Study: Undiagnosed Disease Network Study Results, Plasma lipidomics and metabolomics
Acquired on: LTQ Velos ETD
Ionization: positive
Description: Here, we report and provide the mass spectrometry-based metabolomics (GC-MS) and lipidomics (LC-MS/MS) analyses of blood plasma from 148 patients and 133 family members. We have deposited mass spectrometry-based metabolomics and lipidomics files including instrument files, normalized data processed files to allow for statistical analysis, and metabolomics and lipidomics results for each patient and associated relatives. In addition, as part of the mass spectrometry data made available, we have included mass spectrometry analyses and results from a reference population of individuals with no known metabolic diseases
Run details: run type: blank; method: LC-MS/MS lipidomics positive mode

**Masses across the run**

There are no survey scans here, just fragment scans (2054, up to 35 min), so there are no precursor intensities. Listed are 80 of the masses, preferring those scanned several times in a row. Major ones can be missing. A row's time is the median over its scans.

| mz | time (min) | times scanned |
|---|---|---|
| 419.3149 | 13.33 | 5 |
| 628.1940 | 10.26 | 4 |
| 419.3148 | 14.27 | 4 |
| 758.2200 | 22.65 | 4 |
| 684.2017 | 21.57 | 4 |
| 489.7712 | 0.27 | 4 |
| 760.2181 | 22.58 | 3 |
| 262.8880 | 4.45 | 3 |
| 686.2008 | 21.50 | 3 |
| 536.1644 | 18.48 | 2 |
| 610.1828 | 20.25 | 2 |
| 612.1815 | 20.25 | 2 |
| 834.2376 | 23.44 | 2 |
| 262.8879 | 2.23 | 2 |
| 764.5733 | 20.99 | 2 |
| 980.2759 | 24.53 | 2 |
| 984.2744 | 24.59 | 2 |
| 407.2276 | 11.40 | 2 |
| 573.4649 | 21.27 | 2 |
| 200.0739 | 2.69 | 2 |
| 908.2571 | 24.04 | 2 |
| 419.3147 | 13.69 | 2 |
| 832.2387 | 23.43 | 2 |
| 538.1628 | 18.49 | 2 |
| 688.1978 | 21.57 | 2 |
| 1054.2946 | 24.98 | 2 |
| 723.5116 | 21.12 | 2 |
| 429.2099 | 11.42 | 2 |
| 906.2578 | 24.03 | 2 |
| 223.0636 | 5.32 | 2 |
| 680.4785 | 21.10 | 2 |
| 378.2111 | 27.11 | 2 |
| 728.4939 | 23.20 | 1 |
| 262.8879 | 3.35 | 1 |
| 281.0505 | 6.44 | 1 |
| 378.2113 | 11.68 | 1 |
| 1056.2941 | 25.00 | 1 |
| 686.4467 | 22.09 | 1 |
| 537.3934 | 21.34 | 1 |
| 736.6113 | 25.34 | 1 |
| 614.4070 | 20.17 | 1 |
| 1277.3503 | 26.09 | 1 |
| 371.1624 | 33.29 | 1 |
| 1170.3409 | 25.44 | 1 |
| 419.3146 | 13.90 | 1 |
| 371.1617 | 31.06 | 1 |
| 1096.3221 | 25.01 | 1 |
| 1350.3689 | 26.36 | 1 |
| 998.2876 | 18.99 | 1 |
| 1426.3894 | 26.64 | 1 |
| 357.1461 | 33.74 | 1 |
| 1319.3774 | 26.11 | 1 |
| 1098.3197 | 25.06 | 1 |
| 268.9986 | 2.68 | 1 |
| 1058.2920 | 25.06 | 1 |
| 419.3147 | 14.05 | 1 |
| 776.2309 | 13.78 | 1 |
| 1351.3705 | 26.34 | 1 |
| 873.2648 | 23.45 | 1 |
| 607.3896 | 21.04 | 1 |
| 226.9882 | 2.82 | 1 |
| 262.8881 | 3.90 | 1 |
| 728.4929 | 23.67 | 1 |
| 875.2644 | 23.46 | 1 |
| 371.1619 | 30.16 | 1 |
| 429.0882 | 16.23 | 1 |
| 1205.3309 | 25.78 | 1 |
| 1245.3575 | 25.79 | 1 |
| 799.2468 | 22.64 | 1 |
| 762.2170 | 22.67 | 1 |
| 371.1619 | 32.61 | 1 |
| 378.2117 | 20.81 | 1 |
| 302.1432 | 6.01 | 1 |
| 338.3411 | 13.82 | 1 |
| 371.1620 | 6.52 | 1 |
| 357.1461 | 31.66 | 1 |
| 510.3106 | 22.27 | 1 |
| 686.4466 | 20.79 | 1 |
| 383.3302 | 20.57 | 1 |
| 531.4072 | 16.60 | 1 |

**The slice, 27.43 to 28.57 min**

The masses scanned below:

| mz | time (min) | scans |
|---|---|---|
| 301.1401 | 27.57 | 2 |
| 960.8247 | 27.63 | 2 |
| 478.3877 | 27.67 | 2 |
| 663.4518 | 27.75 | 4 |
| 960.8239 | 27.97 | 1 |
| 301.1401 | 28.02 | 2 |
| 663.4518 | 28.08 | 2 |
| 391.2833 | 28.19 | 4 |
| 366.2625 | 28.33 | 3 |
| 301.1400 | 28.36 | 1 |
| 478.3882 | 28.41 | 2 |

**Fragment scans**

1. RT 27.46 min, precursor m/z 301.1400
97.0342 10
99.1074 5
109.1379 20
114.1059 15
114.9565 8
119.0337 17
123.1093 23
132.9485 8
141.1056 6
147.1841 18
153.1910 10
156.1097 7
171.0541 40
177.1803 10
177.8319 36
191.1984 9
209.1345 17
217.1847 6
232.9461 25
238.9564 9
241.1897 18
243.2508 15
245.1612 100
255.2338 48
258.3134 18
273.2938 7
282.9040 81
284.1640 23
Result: The ion is C16H22NaO4+. Another ion of the same compound would help confirm this.

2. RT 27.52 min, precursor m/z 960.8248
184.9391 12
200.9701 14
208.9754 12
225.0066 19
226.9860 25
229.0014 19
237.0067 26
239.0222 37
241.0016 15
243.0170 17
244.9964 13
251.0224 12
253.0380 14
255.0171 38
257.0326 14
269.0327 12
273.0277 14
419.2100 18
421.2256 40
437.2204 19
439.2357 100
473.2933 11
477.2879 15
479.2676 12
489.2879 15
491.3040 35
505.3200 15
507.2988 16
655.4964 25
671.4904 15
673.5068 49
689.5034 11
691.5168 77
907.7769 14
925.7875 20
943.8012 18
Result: Neutral losses: NH3 to 943.8012, H2O + NH3 to 925.7875.

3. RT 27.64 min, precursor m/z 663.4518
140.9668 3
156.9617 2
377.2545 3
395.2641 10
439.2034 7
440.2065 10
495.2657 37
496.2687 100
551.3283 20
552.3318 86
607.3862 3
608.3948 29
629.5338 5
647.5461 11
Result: Likely Tris(2,4-di-tert-butylphenyl)phosphate, CC(C)(C)c1ccc(OP(=O)(Oc2ccc(C(C)(C)C)cc2C(C)(C)C)Oc2ccc(C(C)(C)C)cc2C(C)(C)C)c(C(C)(C)C)c1 (C42H63O4P, [M+H]+).

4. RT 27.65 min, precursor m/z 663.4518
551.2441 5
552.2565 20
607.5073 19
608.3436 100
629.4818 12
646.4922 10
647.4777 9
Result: The ion is C42H64O4P+. A better scan would help confirm this. Much of the strong signal is not assigned to this ion.

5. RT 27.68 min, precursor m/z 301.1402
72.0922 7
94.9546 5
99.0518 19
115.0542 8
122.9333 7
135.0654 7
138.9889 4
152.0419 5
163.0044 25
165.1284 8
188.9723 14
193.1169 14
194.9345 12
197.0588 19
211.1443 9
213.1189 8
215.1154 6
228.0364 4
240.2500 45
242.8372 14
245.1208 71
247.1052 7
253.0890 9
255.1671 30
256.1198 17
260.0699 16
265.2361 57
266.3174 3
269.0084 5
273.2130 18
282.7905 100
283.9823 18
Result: Neutral losses: CH3NO to 256.1198. By mass alone: 165.1284 C11H17O+, 115.0542 C9H7+.

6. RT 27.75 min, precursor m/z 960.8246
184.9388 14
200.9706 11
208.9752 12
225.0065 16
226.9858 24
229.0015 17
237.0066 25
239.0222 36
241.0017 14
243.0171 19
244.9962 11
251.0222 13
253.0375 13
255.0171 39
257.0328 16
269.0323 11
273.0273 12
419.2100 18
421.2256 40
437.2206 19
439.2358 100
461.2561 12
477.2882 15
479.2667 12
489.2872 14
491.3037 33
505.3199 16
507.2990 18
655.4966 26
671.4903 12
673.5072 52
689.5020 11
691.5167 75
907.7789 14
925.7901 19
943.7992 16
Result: Neutral losses: NH3 to 943.7992, H2O + NH3 to 925.7901.

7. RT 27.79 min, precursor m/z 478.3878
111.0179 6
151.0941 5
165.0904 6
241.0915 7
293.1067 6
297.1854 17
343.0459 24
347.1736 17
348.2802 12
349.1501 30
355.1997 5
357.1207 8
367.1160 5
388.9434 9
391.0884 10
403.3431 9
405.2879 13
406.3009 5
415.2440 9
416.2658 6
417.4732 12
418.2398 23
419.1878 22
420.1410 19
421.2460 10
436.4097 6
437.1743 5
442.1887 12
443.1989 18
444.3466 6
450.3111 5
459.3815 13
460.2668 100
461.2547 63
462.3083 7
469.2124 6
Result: Ion formula probably C29H52NO4+. A better scan would help confirm this. Much of the strong signal is not assigned to this ion.

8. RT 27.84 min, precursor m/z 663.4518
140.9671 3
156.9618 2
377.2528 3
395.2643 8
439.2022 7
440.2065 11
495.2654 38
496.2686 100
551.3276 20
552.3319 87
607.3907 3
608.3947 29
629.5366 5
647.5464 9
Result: Likely Tris(2,4-di-tert-butylphenyl)phosphate, CC(C)(C)c1ccc(OP(=O)(Oc2ccc(C(C)(C)C)cc2C(C)(C)C)Oc2ccc(C(C)(C)C)cc2C(C)(C)C)c(C(C)(C)C)c1 (C42H63O4P, [M+H]+).

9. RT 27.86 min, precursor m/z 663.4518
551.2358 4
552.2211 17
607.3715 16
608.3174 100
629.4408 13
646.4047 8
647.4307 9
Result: The ion is C42H64O4P+. A better scan would help confirm this. Much of the strong signal is not assigned to this ion.

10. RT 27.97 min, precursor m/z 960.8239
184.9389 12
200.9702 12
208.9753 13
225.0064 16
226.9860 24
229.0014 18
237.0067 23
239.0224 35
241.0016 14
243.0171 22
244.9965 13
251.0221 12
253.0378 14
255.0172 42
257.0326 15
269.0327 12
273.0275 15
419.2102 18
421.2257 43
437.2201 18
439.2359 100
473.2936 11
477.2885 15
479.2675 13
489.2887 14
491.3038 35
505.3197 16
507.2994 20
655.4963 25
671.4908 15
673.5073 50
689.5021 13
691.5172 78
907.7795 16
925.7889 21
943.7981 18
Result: Neutral losses: NH3 to 943.7981, H2O + NH3 to 925.7889.

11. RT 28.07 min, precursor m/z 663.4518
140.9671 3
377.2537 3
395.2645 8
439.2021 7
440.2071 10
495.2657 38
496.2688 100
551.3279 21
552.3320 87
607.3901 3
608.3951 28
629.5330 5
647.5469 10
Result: Likely Tris(2,4-di-tert-butylphenyl)phosphate, CC(C)(C)c1ccc(OP(=O)(Oc2ccc(C(C)(C)C)cc2C(C)(C)C)Oc2ccc(C(C)(C)C)cc2C(C)(C)C)c(C(C)(C)C)c1 (C42H63O4P, [M+H]+).
Ranked candidates for C42H63O4P [M+H]+: Tris(2,4-di-tert-butylphenyl)phosphate, CC(C)(C)c1ccc(OP(=O)(Oc2ccc(C(C)(C)C)cc2C(C)(C)C)Oc2ccc(C(C)(C)C)cc2C(C)(C)C)c(C(C)(C)C)c1: 0.81; not listed: 0.19
Fragment ions: m/z 439.2021 C26H32O4P+; m/z 495.2657 C30H40O4P+; m/z 551.3279 C34H48O4P+; m/z 552.3320 C34H49O4P+•; m/z 608.3951 C38H57O4P+•

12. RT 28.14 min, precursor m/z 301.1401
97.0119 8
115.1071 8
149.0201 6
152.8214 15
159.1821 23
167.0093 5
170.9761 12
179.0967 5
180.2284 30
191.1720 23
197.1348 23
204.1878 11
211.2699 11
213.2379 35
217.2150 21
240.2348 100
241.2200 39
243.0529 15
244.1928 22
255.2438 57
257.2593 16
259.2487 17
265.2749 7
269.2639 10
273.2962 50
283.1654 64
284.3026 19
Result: Ion formula probably C16H22NaO4+. A better scan would help confirm this.

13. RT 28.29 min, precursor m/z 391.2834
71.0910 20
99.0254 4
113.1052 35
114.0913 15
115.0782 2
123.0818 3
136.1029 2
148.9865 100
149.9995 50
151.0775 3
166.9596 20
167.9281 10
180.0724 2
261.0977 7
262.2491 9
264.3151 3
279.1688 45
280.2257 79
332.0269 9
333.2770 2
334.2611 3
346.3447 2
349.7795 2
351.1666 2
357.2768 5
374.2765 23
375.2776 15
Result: Ion formula probably C24H39O4+. A better scan would help confirm this. Much of the strong signal is not assigned to this ion.

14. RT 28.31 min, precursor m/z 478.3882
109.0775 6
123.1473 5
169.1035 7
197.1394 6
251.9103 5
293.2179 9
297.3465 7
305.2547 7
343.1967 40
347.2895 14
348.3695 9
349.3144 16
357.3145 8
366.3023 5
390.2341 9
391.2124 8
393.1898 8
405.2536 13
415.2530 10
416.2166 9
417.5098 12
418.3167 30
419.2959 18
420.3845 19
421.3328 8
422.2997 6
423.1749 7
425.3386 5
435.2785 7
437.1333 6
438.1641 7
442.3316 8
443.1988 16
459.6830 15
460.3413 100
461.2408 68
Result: Ion formula probably C29H52NO4+. A better scan would help confirm this. Much of the strong signal is not assigned to this ion.

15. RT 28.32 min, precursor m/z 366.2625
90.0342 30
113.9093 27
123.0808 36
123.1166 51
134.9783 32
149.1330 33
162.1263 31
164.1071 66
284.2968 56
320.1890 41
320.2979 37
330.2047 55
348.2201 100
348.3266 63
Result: Ion formula probably C21H36NO4+. A better scan would help confirm this.

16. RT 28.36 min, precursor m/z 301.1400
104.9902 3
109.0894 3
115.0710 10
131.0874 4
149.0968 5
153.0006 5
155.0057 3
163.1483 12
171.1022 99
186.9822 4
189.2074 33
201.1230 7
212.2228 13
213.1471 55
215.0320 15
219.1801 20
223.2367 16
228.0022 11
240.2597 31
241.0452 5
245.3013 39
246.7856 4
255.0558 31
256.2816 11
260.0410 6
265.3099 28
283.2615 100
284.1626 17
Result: By mass alone: 171.1022 C9H15O3+, 163.1483 C12H19+.

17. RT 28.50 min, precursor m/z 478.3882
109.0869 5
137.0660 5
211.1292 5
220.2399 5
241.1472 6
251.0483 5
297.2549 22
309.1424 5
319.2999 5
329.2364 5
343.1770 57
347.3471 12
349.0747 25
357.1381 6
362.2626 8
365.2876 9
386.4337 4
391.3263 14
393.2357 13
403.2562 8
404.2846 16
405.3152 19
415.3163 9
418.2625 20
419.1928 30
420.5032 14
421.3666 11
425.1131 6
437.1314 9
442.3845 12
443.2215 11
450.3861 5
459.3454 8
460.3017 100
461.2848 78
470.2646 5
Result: The ion is C29H52NO4+. A better scan would help confirm this. Much of the strong signal is not assigned to this ion.

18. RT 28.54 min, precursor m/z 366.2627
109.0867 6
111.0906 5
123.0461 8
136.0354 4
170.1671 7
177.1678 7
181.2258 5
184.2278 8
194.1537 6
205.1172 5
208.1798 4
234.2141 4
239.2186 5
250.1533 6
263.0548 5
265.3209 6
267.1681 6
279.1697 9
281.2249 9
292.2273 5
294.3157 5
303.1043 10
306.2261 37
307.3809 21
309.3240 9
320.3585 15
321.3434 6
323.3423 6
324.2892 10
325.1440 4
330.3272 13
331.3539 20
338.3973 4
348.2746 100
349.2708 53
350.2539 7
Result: Ion formula probably C21H36NO4+. A better scan would help confirm this. Much of the strong signal is not assigned to this ion.

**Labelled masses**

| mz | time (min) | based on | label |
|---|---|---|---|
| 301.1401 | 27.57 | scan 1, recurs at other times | probably C16H22NaO4+ (perhaps background, or a peak's tail) |
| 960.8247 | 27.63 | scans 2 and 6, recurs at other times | not assigned (perhaps background, or a peak's tail) |
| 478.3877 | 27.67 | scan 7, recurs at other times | tentatively C29H52NO4+ (the spectrum may be mixed) (perhaps background, or a peak's tail) |
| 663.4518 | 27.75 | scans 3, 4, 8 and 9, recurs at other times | likely Tris(2,4-di-tert-butylphenyl)phosphate, C42H63O4P [M+H]+, usually a lab contaminant (perhaps background, or a peak's tail) |
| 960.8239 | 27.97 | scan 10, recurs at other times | not assigned (perhaps background, or a peak's tail) |
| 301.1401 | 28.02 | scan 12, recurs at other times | tentatively C16H22NaO4+ (perhaps background, or a peak's tail) |
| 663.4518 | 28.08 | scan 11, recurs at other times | likely Tris(2,4-di-tert-butylphenyl)phosphate, C42H63O4P [M+H]+, usually a lab contaminant (perhaps background, or a peak's tail) |
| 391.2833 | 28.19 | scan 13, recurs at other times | tentatively C24H39O4+ (the spectrum may be mixed) (perhaps background, or a peak's tail) |
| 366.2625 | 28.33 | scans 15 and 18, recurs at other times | tentatively C21H36NO4+ (perhaps background, or a peak's tail) |
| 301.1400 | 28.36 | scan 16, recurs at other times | not assigned (perhaps background, or a peak's tail) |
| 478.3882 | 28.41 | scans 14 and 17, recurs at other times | tentatively C29H52NO4+ (the spectrum may be mixed) (perhaps background, or a peak's tail) |